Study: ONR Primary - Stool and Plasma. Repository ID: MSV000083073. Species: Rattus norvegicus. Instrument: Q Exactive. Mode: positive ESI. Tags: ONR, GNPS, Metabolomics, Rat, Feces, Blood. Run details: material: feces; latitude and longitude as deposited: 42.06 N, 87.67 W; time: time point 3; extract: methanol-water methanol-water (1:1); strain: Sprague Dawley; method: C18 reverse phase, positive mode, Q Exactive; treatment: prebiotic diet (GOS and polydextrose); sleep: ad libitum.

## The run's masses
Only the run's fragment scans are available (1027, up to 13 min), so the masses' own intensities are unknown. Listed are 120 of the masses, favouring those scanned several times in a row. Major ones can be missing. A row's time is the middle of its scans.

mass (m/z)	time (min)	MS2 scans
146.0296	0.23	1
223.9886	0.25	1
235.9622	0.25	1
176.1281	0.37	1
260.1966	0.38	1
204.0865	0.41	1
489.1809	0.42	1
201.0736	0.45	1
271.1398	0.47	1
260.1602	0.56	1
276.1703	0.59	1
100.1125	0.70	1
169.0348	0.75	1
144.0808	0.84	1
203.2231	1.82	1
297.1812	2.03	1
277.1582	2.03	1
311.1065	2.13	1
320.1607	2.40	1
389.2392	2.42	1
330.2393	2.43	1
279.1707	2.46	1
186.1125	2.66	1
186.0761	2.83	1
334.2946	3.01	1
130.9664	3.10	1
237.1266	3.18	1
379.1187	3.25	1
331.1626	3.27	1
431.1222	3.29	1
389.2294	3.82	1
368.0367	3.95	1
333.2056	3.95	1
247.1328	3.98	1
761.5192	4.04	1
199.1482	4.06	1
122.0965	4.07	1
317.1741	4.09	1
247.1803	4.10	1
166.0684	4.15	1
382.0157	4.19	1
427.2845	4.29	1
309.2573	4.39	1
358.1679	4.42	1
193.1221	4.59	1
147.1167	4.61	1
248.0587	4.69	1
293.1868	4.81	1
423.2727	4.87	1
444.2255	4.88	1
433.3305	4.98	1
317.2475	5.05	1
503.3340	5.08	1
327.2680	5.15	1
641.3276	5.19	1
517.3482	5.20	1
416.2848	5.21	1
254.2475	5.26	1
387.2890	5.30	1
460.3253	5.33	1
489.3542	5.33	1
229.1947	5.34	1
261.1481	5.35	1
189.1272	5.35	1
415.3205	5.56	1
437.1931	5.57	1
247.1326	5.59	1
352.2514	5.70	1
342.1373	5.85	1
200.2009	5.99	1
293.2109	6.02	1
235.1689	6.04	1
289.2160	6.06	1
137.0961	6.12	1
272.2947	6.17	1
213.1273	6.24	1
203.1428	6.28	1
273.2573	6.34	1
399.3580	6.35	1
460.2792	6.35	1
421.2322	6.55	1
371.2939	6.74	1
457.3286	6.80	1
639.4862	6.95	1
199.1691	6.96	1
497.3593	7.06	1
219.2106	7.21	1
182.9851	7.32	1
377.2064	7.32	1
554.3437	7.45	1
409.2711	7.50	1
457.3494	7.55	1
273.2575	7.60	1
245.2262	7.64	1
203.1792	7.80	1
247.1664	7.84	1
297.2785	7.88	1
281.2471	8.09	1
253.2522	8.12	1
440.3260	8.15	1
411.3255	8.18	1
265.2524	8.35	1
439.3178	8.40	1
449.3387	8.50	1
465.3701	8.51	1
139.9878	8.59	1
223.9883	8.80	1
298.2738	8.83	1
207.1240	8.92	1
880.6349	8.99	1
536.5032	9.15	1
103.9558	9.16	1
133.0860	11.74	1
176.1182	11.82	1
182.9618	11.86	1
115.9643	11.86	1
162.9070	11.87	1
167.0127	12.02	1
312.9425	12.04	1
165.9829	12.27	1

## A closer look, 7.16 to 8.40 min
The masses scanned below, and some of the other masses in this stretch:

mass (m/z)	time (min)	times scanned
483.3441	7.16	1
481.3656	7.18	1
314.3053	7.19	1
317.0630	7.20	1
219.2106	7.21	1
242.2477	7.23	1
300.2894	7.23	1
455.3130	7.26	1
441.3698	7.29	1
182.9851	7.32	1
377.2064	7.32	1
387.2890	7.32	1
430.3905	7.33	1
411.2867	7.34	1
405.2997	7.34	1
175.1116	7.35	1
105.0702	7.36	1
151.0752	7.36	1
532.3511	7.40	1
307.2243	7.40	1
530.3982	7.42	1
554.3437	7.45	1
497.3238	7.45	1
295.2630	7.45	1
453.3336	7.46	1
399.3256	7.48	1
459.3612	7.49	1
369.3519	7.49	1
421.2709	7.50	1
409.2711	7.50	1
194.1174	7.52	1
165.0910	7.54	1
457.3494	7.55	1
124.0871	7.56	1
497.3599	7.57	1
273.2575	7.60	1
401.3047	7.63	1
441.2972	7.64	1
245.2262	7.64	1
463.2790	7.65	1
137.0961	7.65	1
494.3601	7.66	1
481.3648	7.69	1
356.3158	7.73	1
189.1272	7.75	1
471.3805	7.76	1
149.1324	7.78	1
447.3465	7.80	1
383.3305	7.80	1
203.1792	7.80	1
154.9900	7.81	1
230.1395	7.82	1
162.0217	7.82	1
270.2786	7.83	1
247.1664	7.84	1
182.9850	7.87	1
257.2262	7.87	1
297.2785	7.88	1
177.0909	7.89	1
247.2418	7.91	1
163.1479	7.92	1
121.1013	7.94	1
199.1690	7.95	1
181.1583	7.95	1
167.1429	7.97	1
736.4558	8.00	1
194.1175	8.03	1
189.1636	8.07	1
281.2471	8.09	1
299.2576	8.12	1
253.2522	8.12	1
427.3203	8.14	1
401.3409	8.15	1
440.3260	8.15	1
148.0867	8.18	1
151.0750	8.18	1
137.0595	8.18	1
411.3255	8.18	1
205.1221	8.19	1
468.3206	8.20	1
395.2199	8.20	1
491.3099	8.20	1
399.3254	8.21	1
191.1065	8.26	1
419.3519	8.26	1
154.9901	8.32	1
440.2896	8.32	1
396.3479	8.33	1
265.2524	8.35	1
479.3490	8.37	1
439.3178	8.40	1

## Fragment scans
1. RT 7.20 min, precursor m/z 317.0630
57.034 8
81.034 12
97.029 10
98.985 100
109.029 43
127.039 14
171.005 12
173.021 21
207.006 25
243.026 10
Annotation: Ion formula C9H18O10P+; adduct and structure open. Confidence 1.00.
Peak assignments: 57.034: C3H5O+ | 81.034: C5H5O+ | 97.029: C5H5O2+ | 98.985: H4O4P+ | 109.029: C6H5O2+ | 127.039: C6H7O3+ | 171.005: C3H8O6P+ | 173.021: C3H10O6P+ | 207.006: C6H8O6P+ | 243.026: C6H12O8P+

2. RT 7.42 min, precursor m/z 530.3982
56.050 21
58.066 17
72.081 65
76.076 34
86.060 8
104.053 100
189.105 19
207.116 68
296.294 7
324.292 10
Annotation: Ion C28H56N3O4S+, likely [M+H]+ of C28H55N3O4S; structure open. Confidence 0.94. Likely class: Carboxylic acids and derivatives.
Peak assignments: 56.050: C3H6N+ | 58.066: C3H8N+ | 72.081: C4H10N+ | 76.076: C3H10NO+ | 86.060: C4H8NO+ | 104.053: C4H10NS+ | 189.105: C8H17N2OS+ | 207.116: C8H19N2O2S+

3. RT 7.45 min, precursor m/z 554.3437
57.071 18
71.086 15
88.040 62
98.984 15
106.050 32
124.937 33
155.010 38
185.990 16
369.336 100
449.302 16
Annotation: Ion formula C26H53NO9P+; adduct and structure open. Confidence 1.00. Likely class: Glycerophospholipids.
Peak assignments: 57.071: C4H9+ | 71.086: C5H11+ | 88.040: C3H6NO2+ | 98.984: H4O4P+ | 106.050: C3H8NO3+ | 155.010: C3H8O5P+ | 449.302: C23H46O6P+

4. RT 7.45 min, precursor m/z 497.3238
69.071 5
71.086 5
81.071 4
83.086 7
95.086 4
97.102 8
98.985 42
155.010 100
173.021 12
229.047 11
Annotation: [M+H]+ of LPG O-18:1, C24H49O8P. Confidence 0.95.
Peak assignments: 69.071: C5H9+ | 71.086: C5H11+ | 81.071: C6H9+ | 83.086: C6H11+ | 97.102: C7H13+ | 98.985: H4O4P+ | 155.010: C3H8O5P+ | 173.021: C3H10O6P+ | 229.047: C6H14O7P+

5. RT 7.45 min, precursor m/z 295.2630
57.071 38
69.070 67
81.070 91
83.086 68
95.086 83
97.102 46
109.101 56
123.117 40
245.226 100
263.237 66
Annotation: A weak lead: FA 18:1;O methyl ester, C19H36O3, [M+H-H2O]+. Confidence 0.65.
Peak assignments: 57.071: C4H9+ | 69.070: C5H9+ | 81.070: C6H9+ | 83.086: C6H11+ | 95.086: C7H11+ | 97.102: C7H13+ | 109.101: C8H13+ | 123.117: C9H15+ | 245.226: C18H29+ | 263.237: C18H31O+

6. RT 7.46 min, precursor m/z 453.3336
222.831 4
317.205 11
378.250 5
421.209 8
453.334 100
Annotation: Ion formula C28H46NaO3+; adduct and structure open. This ion alone may not settle the call.

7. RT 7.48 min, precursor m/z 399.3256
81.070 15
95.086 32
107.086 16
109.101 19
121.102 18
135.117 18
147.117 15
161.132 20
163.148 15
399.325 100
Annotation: Ion C27H43O2+, likely [M+H-2H2O]+ of C27H46O4; structure open. Confidence 0.71. Likely class: Steroids and steroid derivatives.
Possible structures (probability): 3beta,7beta-Dihydroxy-5beta-cholestan-26-oic acid, CC(CCCC(C)C1CCC2C3C(O)CC4CC(O)CCC4(C)C3CCC12C)C(=O)O as [M+H-2H2O]+: 20% | 3-hydroxy-5-cholestenoic acid, CC(CCCC(C)C1CCC2C3CC=C4CC(O)CCC4(C)C3CCC12C)C(=O)O as [M+H-H2O]+: 20% | something else: 60%
Peak assignments: 81.070: C6H9+ | 95.086: C7H11+ | 107.086: C8H11+ | 109.101: C8H13+ | 121.102: C9H13+ | 135.117: C10H15+ | 147.117: C11H15+ | 161.132: C12H17+ | 163.148: C12H19+ | 399.325: precursor

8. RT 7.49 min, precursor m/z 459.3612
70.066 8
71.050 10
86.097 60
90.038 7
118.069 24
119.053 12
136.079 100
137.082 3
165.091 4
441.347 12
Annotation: Ion C25H51N2O3S+, likely [M+H]+ of C25H50N2O3S; structure open. A better scan would help confirm this. Confidence 0.80.
Peak assignments: 70.066: C4H8N+ | 71.050: C4H7O+ | 86.097: C5H12N+ | 90.038: C3H8NS+ | 118.069: C5H12NS+ | 119.053: C5H11OS+ | 136.079: C5H14NOS+

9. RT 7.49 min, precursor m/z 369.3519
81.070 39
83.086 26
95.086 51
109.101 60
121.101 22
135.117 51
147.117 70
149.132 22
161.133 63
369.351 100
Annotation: Ion formula C27H45+; adduct and structure open. Confidence 1.00.
Peak assignments: 81.070: C6H9+ | 83.086: C6H11+ | 95.086: C7H11+ | 109.101: C8H13+ | 121.101: C9H13+ | 135.117: C10H15+ | 147.117: C11H15+ | 149.132: C11H17+ | 161.133: C12H17+ | 369.351: precursor

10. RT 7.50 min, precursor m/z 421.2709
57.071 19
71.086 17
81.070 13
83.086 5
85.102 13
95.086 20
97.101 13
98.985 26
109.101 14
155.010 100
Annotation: Ion formula probably C21H42O6P+. Confidence 0.74.
Possible structures for C21H41O6P [M+H]+ (probability): CPA(18:0/0:0), CCCCCCCCCCCCCCCCCC(=O)OCC1COP(=O)(O)O1: 41% | something else: 59%
Peak assignments: 57.071: C4H9+ | 71.086: C5H11+ | 81.070: C6H9+ | 83.086: C6H11+ | 85.102: C6H13+ | 95.086: C7H11+ | 97.101: C7H13+ | 98.985: H4O4P+ | 109.101: C8H13+ | 155.010: C3H8O5P+

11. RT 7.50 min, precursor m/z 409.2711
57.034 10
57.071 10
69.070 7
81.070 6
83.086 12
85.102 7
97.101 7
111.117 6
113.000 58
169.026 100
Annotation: Ion C20H42O6P+, likely [M+H]+ of C20H41O6P; structure open. Confidence 0.90.
Possible structures for C20H41O6P [M+H]+ (probability): CCCCCCCCCCCCCCCC1OCC(COP(=O)(O)OC)O1 (in silico): 19% | something else: 81%
Peak assignments: 57.034: C3H5O+ | 57.071: C4H9+ | 69.070: C5H9+ | 81.070: C6H9+ | 83.086: C6H11+ | 85.102: C6H13+ | 97.101: C7H13+ | 111.117: C8H15+ | 113.000: CH6O4P+ | 169.026: C4H10O5P+

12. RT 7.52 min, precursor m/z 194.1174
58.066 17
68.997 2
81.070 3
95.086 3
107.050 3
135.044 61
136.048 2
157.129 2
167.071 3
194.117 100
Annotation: Tentatively (4-carboxyphenyl)methyl-trimethylazanium, C[N+](C)(C)Cc1ccc(C(=O)O)cc1 (C11H16NO2, [M]+). Confidence 0.56.
Possible structures for C11H16NO2 [M]+ (probability): (4-carboxyphenyl)methyl-trimethylazanium, C[N+](C)(C)Cc1ccc(C(=O)O)cc1: 56% | (3-carboxyphenyl)methyl-trimethylazanium, C[N+](C)(C)Cc1cccc(C(=O)O)c1: 6% | something else: 38%
Peak assignments: 58.066: C3H8N+ | 81.070: C6H9+ | 95.086: C7H11+ | 107.050: C7H7O+ | 135.044: C8H7O2+ | 194.117: precursor

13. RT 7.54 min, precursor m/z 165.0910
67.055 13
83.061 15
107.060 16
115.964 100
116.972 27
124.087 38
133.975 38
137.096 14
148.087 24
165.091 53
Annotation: Ion formula probably C10H13O2+. Some main peaks are unassigned, so the spectrum may be mixed.

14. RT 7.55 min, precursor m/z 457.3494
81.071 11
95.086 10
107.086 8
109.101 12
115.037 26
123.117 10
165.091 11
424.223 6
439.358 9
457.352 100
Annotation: Ion C24H50NaO6+, likely [M+Na]+ of C24H50O6; structure open. This ion alone may not settle the call. Confidence 0.77.
Peak assignments: 81.071: C6H9+ | 95.086: C7H11+ | 107.086: C8H11+ | 109.101: C8H13+ | 115.037: C3H8NaO3+ | 123.117: C9H15+ | 165.091: C10H13O2+ | 457.352: precursor

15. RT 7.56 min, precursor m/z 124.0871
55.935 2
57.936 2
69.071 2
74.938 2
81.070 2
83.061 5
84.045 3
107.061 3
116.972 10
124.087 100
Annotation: Ion formula C6H10N3+; adduct and structure open.

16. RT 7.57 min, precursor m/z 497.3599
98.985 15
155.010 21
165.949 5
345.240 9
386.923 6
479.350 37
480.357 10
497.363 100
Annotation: Ion C30H50NaO4+, likely [M+Na]+ of C30H50O4; structure open. A better scan would help confirm this. Confidence 0.91.
Possible structures for C30H50O4 [M+Na]+ (probability): Isoiridogermanal, CC(C)=CCCC(C)=CCC(O)C(C)=CCCC1(C)C(CCCO)C(=C(C)C=O)CCC1(C)O: 7% | CC(C)=CCCC(C)=CC(O)CC(C)=CCCC1(C)C(CCCO)C(=C(C)C=O)CCC1(C)O: 4% | something else: 89%
Peak assignments: 345.240: C20H34NaO3+ | 479.350: C30H48NaO3+ | 480.357: C30H49NaO3+• | 497.363: precursor

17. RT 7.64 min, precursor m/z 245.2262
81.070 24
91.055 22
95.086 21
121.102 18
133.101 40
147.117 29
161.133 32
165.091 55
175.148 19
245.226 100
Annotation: Ion formula C18H29+; adduct and structure open. Confidence 1.00.
Possible structures for C18H30O [M+H-H2O]+ (probability): octadeca-7,9,12,15-tetraen-6-ol, CCC=CCC=CCC=CC=CC(O)CCCCC: 44% | octadeca-3,6,10,12-tetraen-9-ol, CCC=CCC=CCC(O)C=CC=CCCCCC: 6% | octadeca-4,6,9,12-tetraen-3-ol, CCCCCC=CCC=CCC=CC=CC(O)CC: 4% | something else: 46%
Peak assignments: 81.070: C6H9+ | 91.055: C7H7+ | 95.086: C7H11+ | 121.102: C9H13+ | 133.101: C10H13+ | 147.117: C11H15+ | 161.133: C12H17+ | 175.148: C13H19+ | 245.226: precursor

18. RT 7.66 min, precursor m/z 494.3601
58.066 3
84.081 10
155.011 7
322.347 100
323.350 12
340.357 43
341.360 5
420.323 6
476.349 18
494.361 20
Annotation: LPE O-20:1, C25H52NO6P, [M+H]+ (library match). The chain is known only by its carbons and double bonds.
Peak assignments: 155.011: C3H8O5P+ | 322.347: C22H44N+ | 340.357: C22H46NO+ | 420.323: C22H47NO4P+ | 494.361: precursor

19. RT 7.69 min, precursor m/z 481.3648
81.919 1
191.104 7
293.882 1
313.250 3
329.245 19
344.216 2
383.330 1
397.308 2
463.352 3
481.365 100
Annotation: Ion formula probably C30H50NaO3+. Confidence 0.71.
Peak assignments: 191.104: C10H16NaO2+ | 313.250: C20H34NaO+ | 329.245: C20H34NaO2+ | 383.330: C25H44NaO+ | 397.308: C25H42NaO2+ | 481.365: precursor

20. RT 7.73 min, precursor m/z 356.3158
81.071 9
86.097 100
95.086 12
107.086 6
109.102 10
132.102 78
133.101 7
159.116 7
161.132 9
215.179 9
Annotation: C21H41NO3, [M+H]+, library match (level 2). SMILES CCCCCCCCCCCCCCC(=O)NC(CC(C)C)C(=O)O Chain, branch and double-bond positions are not determined.
Peak assignments: 81.071: C6H9+ | 86.097: C5H12N+ | 95.086: C7H11+ | 107.086: C8H11+ | 109.102: C8H13+ | 132.102: C6H14NO2+ | 133.101: C10H13+ | 161.132: C12H17+

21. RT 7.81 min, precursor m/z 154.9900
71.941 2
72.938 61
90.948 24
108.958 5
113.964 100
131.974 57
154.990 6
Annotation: Reads as inorganic or metal-containing ion. Confidence 0.80.

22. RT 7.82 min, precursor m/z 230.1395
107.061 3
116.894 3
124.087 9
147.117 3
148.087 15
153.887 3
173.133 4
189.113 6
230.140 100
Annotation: Ion formula C12H16N5+; adduct and structure open. A better scan would help confirm this. Confidence 0.96.
Peak assignments: 107.061: C6H7N2+ | 124.087: C6H10N3+ | 148.087: C8H10N3+ | 189.113: C10H13N4+ | 230.140: precursor

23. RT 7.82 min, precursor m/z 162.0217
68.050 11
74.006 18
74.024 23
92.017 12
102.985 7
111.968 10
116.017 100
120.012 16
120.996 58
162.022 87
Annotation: Ion formula C5H8NO3S+; adduct and structure open. Confidence 1.00. Likely class: Carboxylic acids and derivatives.
Peak assignments: 68.050: C4H6N+ | 74.006: C2H4NS+ | 74.024: C2H4NO2+ | 92.017: C2H6NOS+ | 102.985: C3H3O2S+ | 116.017: C4H6NOS+ | 120.012: C3H6NO2S+ | 120.996: C3H5O3S+ | 162.022: precursor

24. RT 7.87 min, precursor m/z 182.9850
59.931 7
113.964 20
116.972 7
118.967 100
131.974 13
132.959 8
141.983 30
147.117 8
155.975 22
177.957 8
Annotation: Reads as inorganic or metal-containing ion. Confidence 0.80.

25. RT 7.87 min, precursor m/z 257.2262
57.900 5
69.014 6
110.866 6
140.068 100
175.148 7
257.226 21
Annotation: Ion formula C19H29+; adduct and structure open. A better scan would help confirm this. Some main peaks are unassigned, so the spectrum may be mixed.

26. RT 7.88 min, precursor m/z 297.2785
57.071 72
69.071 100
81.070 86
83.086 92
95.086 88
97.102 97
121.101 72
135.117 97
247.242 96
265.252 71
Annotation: A weak lead: FA 18:1 methyl ester, C19H36O2, [M+H]+. Confidence 0.65.
Peak assignments: 57.071: C4H9+ | 69.071: C5H9+ | 81.070: C6H9+ | 83.086: C6H11+ | 95.086: C7H11+ | 97.102: C7H13+ | 121.101: C9H13+ | 135.117: C10H15+ | 247.242: C18H31+ | 265.252: C18H33O+

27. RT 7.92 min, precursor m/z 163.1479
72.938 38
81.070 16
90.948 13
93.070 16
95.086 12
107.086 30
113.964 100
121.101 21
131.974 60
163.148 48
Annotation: Ion formula C12H19+; adduct and structure open. A better scan would help confirm this. Some main peaks are unassigned, so the spectrum may be mixed.

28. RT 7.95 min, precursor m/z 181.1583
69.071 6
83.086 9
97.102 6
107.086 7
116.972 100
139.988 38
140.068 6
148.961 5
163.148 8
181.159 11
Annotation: Ion formula C12H21O+; adduct and structure open. Some main peaks are unassigned, so the spectrum may be mixed.

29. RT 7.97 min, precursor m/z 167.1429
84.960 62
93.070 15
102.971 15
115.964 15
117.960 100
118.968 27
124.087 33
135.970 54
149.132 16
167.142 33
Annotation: Ion formula probably C11H19O+. Some main peaks are unassigned, so the spectrum may be mixed.

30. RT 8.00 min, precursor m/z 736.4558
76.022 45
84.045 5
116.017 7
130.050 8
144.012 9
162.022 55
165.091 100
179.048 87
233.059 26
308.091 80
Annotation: Ion formula C39H66N3O8S+; adduct and structure open. Confidence 0.96.
Peak assignments: 76.022: C2H6NS+ | 84.045: C4H6NO+ | 116.017: C4H6NOS+ | 130.050: C5H8NO3+ | 144.012: C5H6NO2S+ | 162.022: C5H8NO3S+ | 165.091: C10H13O2+ | 179.048: C5H11N2O3S+ | 308.091: C10H18N3O6S+

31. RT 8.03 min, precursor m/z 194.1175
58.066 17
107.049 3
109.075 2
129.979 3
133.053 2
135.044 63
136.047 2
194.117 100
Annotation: Tentatively (4-carboxyphenyl)methyl-trimethylazanium, C[N+](C)(C)Cc1ccc(C(=O)O)cc1 (C11H16NO2, [M]+). Confidence 0.58.
Possible structures for C11H16NO2 [M]+ (probability): (4-carboxyphenyl)methyl-trimethylazanium, C[N+](C)(C)Cc1ccc(C(=O)O)cc1: 58% | (3-carboxyphenyl)methyl-trimethylazanium, C[N+](C)(C)Cc1cccc(C(=O)O)c1: 6% | something else: 36%
Peak assignments: 58.066: C3H8N+ | 107.049: C7H7O+ | 135.044: C8H7O2+ | 194.117: precursor

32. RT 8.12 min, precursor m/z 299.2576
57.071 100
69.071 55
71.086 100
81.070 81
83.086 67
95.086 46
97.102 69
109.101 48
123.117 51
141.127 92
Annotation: Ion C18H35O3+, likely [M+H]+ of C18H34O3; structure open. Confidence 0.83. Likely class: Fatty Acyls.
Peak assignments: 57.071: C4H9+ | 69.071: C5H9+ | 71.086: C5H11+ | 81.070: C6H9+ | 83.086: C6H11+ | 95.086: C7H11+ | 97.102: C7H13+ | 109.101: C8H13+ | 123.117: C9H15+ | 141.127: C9H17O+

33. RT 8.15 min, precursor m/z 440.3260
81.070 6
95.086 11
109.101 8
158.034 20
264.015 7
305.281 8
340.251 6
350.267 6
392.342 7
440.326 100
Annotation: Small ions: 109.101 C8H13+, 95.086 C7H11+, 81.070 C6H9+.

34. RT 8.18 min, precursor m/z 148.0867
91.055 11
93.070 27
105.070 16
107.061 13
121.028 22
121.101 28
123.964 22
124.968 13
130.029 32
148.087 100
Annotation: Ion formula probably C8H10N3+.

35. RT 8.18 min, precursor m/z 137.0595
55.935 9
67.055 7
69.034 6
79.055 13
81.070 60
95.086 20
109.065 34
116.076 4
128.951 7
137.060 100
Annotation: Ion formula C8H9O2+; adduct and structure open. A better scan would help confirm this. Confidence 0.98.
Peak assignments: 67.055: C5H7+ | 69.034: C4H5O+ | 79.055: C6H7+ | 81.070: C6H9+ | 109.065: C7H9O+ | 137.060: precursor

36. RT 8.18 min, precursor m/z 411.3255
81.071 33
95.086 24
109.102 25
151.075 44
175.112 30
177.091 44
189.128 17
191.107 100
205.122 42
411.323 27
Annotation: Tentatively beta-Tocotrienol, CC(C)=CCCC(C)=CCCC(C)=CCCC1(C)CCc2c(C)c(O)cc(C)c2O1 (C28H42O2, [M+H]+). Confidence 0.54.
Possible structures for C28H42O2 [M+H]+ (probability): beta-Tocotrienol, CC(C)=CCCC(C)=CCCC(C)=CCCC1(C)CCc2c(C)c(O)cc(C)c2O1: 54% | gamma-Tocotrienol, CC(C)=CCCC(C)=CCCC(C)=CCCC1(C)CCc2cc(O)c(C)c(C)c2O1: 16% | CC(C)=CCCC(C)=CCCC(C)=CCCC1(C)CCc2c(cc(C)c(O)c2C)O1: 6% | CC(C)=CCCC(C)=CCCC(C)=CCCC1(C)COc2c(cc(O)c(C)c2C)C1: 3% | something else: 21%
Peak assignments: 81.071: C6H9+ | 95.086: C7H11+ | 109.102: C8H13+ | 151.075: C9H11O2+ | 175.112: C12H15O+ | 177.091: C11H13O2+ | 189.128: C13H17O+ | 191.107: C12H15O2+ | 205.122: C13H17O2+ | 411.323: precursor

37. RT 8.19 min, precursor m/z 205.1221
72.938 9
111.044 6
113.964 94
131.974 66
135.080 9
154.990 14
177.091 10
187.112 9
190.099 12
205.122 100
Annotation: Reads as inorganic or metal-containing ion. Confidence 0.80.

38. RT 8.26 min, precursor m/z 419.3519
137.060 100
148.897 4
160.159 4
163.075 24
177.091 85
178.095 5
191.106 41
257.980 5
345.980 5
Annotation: Ion C27H47O3+, likely [M+H]+ of C27H46O3; structure open. Confidence 0.97.
Possible structures for C27H46O3 [M+H]+ (probability): Cc1cc(O)cc2c1OC(C)(CCCC(C)CCCC(C)CCCC(C)CO)CC2: 49% | something else: 51%
Peak assignments: 137.060: C8H9O2+ | 163.075: C10H11O2+ | 177.091: C11H13O2+ | 191.106: C12H15O2+

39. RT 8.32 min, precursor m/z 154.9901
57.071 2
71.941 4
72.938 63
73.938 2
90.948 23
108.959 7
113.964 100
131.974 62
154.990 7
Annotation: Reads as inorganic or metal-containing ion. Confidence 0.80.

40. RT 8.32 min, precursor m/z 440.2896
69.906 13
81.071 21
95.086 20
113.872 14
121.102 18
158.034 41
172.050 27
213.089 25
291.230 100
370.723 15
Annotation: Small ions: 121.102 C9H13+, 95.086 C7H11+.

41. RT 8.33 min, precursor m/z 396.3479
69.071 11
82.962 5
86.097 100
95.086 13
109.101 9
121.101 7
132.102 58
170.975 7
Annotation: Ion C24H46NO3+, likely [M+H]+ of C24H45NO3; structure open. Confidence 0.95.
Peak assignments: 69.071: C5H9+ | 86.097: C5H12N+ | 95.086: C7H11+ | 109.101: C8H13+ | 121.101: C9H13+ | 132.102: C6H14NO2+

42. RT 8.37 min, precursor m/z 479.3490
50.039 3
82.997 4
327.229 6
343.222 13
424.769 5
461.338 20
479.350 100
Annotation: Ion formula probably C30H48NaO3+.

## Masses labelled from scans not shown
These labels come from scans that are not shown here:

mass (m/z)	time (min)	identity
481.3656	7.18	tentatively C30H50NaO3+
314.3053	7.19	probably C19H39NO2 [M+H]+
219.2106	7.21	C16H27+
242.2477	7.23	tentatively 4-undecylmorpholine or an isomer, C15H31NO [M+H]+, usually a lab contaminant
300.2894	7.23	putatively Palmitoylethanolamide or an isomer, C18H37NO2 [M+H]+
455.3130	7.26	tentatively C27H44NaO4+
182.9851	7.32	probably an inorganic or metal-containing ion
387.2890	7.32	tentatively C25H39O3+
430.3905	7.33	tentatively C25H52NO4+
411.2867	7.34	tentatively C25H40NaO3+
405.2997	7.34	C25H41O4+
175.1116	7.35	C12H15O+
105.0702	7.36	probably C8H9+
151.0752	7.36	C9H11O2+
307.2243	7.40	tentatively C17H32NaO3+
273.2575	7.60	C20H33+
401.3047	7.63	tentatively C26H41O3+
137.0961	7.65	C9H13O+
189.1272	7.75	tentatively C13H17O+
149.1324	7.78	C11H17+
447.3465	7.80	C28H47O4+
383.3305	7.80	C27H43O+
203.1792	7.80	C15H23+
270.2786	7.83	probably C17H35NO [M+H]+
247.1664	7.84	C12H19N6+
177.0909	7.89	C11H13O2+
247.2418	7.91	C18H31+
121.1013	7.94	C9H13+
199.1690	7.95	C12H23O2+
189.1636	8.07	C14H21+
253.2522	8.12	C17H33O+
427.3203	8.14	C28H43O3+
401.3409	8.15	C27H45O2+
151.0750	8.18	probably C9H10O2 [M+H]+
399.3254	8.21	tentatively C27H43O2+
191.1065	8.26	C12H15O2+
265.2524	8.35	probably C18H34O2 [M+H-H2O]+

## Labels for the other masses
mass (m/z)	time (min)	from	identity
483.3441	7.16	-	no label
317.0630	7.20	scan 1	C9H18O10P+
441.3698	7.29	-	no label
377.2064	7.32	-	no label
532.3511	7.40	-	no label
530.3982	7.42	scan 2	probably C28H55N3O4S [M+H]+
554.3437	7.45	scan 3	C26H53NO9P+
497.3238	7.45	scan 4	LPG O-18:1, C24H49O8P [M+H]+
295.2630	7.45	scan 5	tentatively FA 18:1;O methyl ester, C19H36O3 [M+H-H2O]+
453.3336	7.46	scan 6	probably C28H46NaO3+
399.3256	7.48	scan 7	probably C27H46O4 [M+H-2H2O]+
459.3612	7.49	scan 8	probably C25H50N2O3S [M+H]+
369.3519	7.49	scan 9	C27H45+
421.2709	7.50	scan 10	tentatively C21H42O6P+
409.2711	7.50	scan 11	probably C20H41O6P [M+H]+
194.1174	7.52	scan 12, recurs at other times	tentatively (4-carboxyphenyl)methyl-trimethylazanium, C11H16NO2 [M]+, usually a lab contaminant (perhaps background, or a peak's tail)
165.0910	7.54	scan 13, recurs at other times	tentatively C10H13O2+ (the spectrum may be mixed) (perhaps background, or a peak's tail)
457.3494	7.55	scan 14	probably C24H50O6 [M+Na]+
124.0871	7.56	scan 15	probably C6H10N3+
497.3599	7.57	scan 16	probably C30H50O4 [M+Na]+
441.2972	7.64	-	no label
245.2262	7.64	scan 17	C18H29+
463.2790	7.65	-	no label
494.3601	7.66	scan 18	putatively LPE O-20:1, C25H52NO6P [M+H]+
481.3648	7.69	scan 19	tentatively C30H50NaO3+
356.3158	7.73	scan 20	putatively CCCCCCCCCCCCCCC(=O)NC(CC(C)C)C(=O)O or an isomer, C21H41NO3 [M+H]+
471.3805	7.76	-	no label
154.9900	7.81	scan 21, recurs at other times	probably an inorganic or metal-containing ion (perhaps background, or a peak's tail)
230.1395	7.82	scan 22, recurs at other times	probably C12H16N5+ (perhaps background, or a peak's tail)
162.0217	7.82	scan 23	C5H8NO3S+
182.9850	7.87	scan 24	probably an inorganic or metal-containing ion
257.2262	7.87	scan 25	probably C19H29+ (the spectrum may be mixed)
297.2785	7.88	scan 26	tentatively FA 18:1 methyl ester, C19H36O2 [M+H]+
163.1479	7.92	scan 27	probably C12H19+ (the spectrum may be mixed)
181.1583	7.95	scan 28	probably C12H21O+ (the spectrum may be mixed)
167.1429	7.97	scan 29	tentatively C11H19O+ (the spectrum may be mixed)
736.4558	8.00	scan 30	C39H66N3O8S+
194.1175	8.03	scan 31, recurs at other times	tentatively (4-carboxyphenyl)methyl-trimethylazanium, C11H16NO2 [M]+, usually a lab contaminant (perhaps background, or a peak's tail)
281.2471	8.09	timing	probably [M+H-H2O]+ of the molecule that gives 299.2576 (C18H34O3)
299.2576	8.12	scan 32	probably C18H34O3 [M+H]+
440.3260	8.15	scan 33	no label
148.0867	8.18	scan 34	tentatively C8H10N3+
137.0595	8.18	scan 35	probably C8H9O2+
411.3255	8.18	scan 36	tentatively beta-Tocotrienol, C28H42O2 [M+H]+
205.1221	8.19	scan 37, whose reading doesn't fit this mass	no label
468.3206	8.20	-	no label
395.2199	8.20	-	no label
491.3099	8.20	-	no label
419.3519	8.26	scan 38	probably C27H46O3 [M+H]+
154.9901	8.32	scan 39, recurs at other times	probably an inorganic or metal-containing ion (perhaps background, or a peak's tail)
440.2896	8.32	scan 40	no label
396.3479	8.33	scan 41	probably C24H45NO3 [M+H]+
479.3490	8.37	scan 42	tentatively C30H48NaO3+
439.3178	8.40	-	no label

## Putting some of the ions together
- At 8.12 min, 2 masses probably come from one molecule, C18H34O3: 299.2576 [M+H]+ and 281.2471 [M+H-H2O]+.